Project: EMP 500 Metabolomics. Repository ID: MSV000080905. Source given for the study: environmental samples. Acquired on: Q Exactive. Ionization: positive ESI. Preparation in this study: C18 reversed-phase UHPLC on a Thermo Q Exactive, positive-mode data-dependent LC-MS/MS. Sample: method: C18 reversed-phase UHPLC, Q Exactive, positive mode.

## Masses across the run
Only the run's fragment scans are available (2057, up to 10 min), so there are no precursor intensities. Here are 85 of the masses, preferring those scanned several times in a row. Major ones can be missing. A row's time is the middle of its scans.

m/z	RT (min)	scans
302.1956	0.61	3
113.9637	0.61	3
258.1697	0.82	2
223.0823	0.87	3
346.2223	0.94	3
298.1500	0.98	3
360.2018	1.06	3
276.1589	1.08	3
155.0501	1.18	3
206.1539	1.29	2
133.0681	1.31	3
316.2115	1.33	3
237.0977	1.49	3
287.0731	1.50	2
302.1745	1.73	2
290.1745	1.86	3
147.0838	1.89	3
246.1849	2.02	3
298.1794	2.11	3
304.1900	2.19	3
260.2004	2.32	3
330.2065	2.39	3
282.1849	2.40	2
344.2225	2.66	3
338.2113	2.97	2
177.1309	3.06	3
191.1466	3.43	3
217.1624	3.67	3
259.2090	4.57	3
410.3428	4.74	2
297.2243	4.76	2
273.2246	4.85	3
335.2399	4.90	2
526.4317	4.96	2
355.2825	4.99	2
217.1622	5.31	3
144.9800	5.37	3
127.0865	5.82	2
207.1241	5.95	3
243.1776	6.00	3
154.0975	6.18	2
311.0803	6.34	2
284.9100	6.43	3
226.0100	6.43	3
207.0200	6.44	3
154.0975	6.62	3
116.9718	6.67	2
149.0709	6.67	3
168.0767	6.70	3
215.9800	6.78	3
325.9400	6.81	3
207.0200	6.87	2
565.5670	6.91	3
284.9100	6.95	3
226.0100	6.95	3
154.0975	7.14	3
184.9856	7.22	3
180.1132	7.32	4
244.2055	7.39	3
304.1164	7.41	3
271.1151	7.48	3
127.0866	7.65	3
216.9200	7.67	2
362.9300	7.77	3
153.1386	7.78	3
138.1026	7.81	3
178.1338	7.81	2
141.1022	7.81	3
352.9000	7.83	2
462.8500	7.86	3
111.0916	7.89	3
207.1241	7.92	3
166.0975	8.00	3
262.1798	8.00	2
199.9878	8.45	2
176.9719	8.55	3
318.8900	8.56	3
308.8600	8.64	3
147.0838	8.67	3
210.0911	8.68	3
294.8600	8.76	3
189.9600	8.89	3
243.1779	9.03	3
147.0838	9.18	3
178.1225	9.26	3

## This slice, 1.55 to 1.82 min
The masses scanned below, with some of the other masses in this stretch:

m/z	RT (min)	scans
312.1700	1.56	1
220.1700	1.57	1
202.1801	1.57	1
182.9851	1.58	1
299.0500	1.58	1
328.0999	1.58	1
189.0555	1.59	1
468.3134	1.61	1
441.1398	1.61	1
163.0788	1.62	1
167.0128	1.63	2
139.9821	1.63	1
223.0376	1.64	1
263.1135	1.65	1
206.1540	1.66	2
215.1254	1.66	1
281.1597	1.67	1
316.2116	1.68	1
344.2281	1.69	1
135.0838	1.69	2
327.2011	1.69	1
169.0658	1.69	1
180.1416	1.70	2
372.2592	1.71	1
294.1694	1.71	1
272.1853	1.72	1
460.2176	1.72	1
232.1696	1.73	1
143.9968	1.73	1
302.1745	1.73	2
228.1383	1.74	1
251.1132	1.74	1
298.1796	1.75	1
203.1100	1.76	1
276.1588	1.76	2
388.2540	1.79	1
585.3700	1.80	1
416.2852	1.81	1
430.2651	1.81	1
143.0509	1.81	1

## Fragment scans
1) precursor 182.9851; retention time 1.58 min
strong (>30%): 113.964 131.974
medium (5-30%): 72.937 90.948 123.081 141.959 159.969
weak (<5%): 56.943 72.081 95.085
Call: Likely inorganic or metal-containing ion. (p = 0.80)

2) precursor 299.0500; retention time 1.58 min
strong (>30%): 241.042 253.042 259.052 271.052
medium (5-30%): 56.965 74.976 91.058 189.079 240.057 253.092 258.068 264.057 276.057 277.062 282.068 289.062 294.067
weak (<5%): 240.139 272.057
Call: Likely metal adduct ion. (p = 0.60)

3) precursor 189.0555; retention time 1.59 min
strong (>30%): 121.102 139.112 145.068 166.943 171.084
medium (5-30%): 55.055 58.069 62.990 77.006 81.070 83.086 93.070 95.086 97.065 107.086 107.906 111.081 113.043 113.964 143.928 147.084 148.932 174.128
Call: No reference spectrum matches. Formula: undetermined.

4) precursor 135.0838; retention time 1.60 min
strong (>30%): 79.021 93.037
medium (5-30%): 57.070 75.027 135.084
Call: C6H15OS+; most likely C6H14OS as [M+H]+. No structure assigned. (p = 0.91).
Fragment ions:
- 57.070 = C4H9+ (loss of C2H6OS)
- 75.027 = C3H7S+ (loss of C3H8O)
- 79.021 = C2H7OS+ (loss of C4H8)
- 93.037 = C3H9OS+ (loss of C3H6)
- 135.084 = precursor

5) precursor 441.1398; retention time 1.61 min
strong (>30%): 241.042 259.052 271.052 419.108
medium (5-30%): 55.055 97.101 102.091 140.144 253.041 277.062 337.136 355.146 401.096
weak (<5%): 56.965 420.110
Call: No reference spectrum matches. Formula: undetermined. Small ions: 140.144 C9H18N+, 97.101 C7H13+, 55.055 C4H7+.

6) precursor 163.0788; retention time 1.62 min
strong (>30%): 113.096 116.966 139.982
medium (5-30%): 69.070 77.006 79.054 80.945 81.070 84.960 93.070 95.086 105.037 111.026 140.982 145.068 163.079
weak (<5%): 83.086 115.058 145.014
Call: Ion formula probably C7H15O2S+. Another ion of the same compound would help confirm this.

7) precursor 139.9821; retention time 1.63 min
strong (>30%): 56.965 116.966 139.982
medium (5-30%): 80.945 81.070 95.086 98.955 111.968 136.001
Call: Likely inorganic or metal-containing ion. This scan alone may not settle the call. (p = 0.78)

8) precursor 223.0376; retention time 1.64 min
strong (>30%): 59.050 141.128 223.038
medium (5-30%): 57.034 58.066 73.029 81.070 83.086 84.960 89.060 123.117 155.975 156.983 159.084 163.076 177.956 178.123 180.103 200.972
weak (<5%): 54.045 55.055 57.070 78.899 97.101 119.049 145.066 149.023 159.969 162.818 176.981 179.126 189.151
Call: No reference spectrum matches. Formula: undetermined. Small ions: 89.060 C4H9O2+, 83.086 C6H11+, 81.070 C6H9+, 73.029 C3H5O2+, 59.050 C3H7O+, 58.066 C3H8N+, 57.070 C4H9+, 57.034 C3H5O+, 55.055 C4H7+.

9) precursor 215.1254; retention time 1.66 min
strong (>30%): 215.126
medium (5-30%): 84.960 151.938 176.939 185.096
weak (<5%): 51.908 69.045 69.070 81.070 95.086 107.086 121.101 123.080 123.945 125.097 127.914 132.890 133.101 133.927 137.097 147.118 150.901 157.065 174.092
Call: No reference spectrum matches. Formula: undetermined. Small ions: 69.045 C3H5N2+.

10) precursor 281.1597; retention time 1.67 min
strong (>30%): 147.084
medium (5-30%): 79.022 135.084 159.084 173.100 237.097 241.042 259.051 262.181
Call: Ion formula C12H25O7+; adduct and structure open. This scan alone may not settle the call. Some main peaks are unassigned, so the spectrum may be mixed.

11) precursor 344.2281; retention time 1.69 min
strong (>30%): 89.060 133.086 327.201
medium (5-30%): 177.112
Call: heptaethylene glycol, OCCOCCOCCOCCOCCOCCOCCO; C14H30O8, [M+NH4]+. No standard was run. (p = 0.96).
Fragment ions:
- 89.060 = C4H9O2+
- 133.086 = C6H13O3+
- 177.112 = C8H17O4+
- 327.201 = C14H31O8+ (loss of NH3)
Chance of each structure for C14H30O8 [M+NH4]+:
- heptaethylene glycol, OCCOCCOCCOCCOCCOCCOCCO 96%
- other 4%

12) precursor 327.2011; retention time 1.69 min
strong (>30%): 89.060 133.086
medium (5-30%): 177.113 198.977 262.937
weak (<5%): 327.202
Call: Elutes with scan 11, and the two masses fit one molecule, C14H30O8, as [M+NH4]+ there and [M+H]+ here. [M+H]+ of C14H30O8, probably heptaethylene glycol, OCCOCCOCCOCCOCCOCCOCCO. (p = 0.71). Class: Organooxygen compounds.
Fragment ions:
- 89.060 = C4H9O2+
- 133.086 = C6H13O3+
- 177.113 = C8H17O4+
- 327.202 = precursor
Chance of each structure for C14H30O8 [M+H]+:
- heptaethylene glycol, OCCOCCOCCOCCOCCOCCOCCO 71%
- other 29%

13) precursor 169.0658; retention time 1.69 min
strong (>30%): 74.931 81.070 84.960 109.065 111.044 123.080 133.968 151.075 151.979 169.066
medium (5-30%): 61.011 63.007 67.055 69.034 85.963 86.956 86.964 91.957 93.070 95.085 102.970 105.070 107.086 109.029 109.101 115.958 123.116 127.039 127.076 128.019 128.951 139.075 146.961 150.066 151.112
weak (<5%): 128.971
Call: Ion formula C7H14NaOS+; adduct and structure open. Another ion of the same compound would help confirm this. Some main peaks are unassigned, so the spectrum may be mixed.

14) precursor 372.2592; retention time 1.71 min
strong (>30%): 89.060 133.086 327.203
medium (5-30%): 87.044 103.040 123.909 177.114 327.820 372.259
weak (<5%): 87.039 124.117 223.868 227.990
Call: C16H38NO8+; most likely C16H34O8 as [M+NH4]+. No structure assigned. (p = 0.86).
Fragment ions:
- 87.044 = C4H7O2+
- 89.060 = C4H9O2+
- 103.040 = C4H7O3+
- 133.086 = C6H13O3+
- 327.203 = C14H31O8+ (loss of C2H7N)
- 372.259 = precursor

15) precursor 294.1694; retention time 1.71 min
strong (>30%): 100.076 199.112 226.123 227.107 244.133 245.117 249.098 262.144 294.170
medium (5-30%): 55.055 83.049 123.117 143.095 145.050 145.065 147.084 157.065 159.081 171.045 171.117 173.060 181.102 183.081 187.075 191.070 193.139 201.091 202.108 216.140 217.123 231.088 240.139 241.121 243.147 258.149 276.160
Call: Ion formula C16H24NO4+; adduct and structure open. (p = 0.96).
Fragment ions:
- 55.055 = C4H7+
- 83.049 = C5H7O+
- 100.076 = C5H10NO+
- 123.117 = C9H15+
- 145.050 = C6H9O4+
- 145.065 = C10H9O+
- 157.065 = C11H9O+
- 159.081 = C11H11O+
- 171.117 = C13H15+
- 181.102 = C14H13+
- 183.081 = C13H11O+
- 191.070 = C11H11O3+
- 199.112 = C14H15O+
- 201.091 = C13H13O2+
- 202.108 = C9H16NO4+ (loss of C7H8)
- 216.140 = C14H18NO+ (loss of C2H6O3)
- 217.123 = C14H17O2+ (loss of C2H7NO2)
- 226.123 = C15H16NO+
- 227.107 = C15H15O2+
- 240.139 = C16H18NO+ (loss of 3 H2O)
- 241.121 = C16H17O2+ (loss of 2 H2O + NH3)
- 244.133 = C15H18NO2+
- 245.117 = C15H17O3+
- 258.149 = C16H20NO2+ (loss of 2 H2O)
- 262.144 = C15H20NO3+ (loss of CH4O)
- 276.160 = C16H22NO3+ (loss of H2O)
- 294.170 = precursor

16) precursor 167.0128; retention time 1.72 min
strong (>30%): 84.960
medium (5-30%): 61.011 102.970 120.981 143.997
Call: Likely calcium adduct ion: CaC5H7N2O2+. (p = 0.89)

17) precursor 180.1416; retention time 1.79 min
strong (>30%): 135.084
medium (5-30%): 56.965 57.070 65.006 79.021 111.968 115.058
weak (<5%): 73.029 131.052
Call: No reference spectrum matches. Formula: undetermined. Mass differences fit C2H7N to 135.084.

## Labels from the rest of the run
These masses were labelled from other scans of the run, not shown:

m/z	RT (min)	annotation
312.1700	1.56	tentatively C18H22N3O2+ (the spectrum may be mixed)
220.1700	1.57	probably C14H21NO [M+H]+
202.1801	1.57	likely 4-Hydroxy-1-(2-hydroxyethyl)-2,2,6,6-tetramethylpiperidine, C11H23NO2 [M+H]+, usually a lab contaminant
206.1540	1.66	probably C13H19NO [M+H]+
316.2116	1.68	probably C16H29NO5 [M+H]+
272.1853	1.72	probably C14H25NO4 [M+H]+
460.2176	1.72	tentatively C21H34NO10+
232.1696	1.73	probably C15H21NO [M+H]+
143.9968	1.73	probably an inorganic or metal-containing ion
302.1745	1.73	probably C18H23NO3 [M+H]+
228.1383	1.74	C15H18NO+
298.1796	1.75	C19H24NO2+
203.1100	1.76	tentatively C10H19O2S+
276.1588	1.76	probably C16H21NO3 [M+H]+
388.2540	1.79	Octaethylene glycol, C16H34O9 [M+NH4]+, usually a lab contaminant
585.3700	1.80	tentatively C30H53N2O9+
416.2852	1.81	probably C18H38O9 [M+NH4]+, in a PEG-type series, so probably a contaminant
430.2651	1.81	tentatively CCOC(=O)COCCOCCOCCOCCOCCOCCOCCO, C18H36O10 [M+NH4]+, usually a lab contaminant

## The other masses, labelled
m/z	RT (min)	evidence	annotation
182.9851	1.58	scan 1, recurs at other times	probably an inorganic or metal-containing ion (perhaps background, or a peak's tail)
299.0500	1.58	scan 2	probably a metal adduct ion
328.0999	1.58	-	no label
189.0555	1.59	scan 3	no label
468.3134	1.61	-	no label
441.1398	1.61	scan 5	no label
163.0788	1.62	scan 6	tentatively C7H15O2S+
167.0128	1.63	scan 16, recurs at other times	probably a calcium adduct ion (perhaps background, or a peak's tail)
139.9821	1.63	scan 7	probably an inorganic or metal-containing ion
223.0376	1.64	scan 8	no label
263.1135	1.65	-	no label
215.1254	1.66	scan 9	no label
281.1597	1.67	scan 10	probably C12H25O7+ (the spectrum may be mixed)
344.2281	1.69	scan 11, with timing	probably [M+NH4]+ of the molecule that gives 327.2011 (likely heptaethylene glycol), usually a lab contaminant
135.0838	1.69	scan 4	probably C6H14OS [M+H]+
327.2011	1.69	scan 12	likely heptaethylene glycol, C14H30O8 [M+H]+, usually a lab contaminant
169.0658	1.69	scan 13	probably C7H14NaOS+ (the spectrum may be mixed)
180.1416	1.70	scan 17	no label
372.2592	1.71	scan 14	probably C16H34O8 [M+NH4]+, in a PEG-type series, so probably a contaminant
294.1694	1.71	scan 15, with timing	C16H24NO4+, though it may just be [M+Na]+ of the molecule that gives 272.1853 (C14H25NO4)
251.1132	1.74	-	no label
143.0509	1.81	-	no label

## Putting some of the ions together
- At 1.69 min, 2 masses probably come from one molecule, likely heptaethylene glycol (C14H30O8), usually a lab contaminant: 327.2011 [M+H]+ and 344.2281 [M+NH4]+.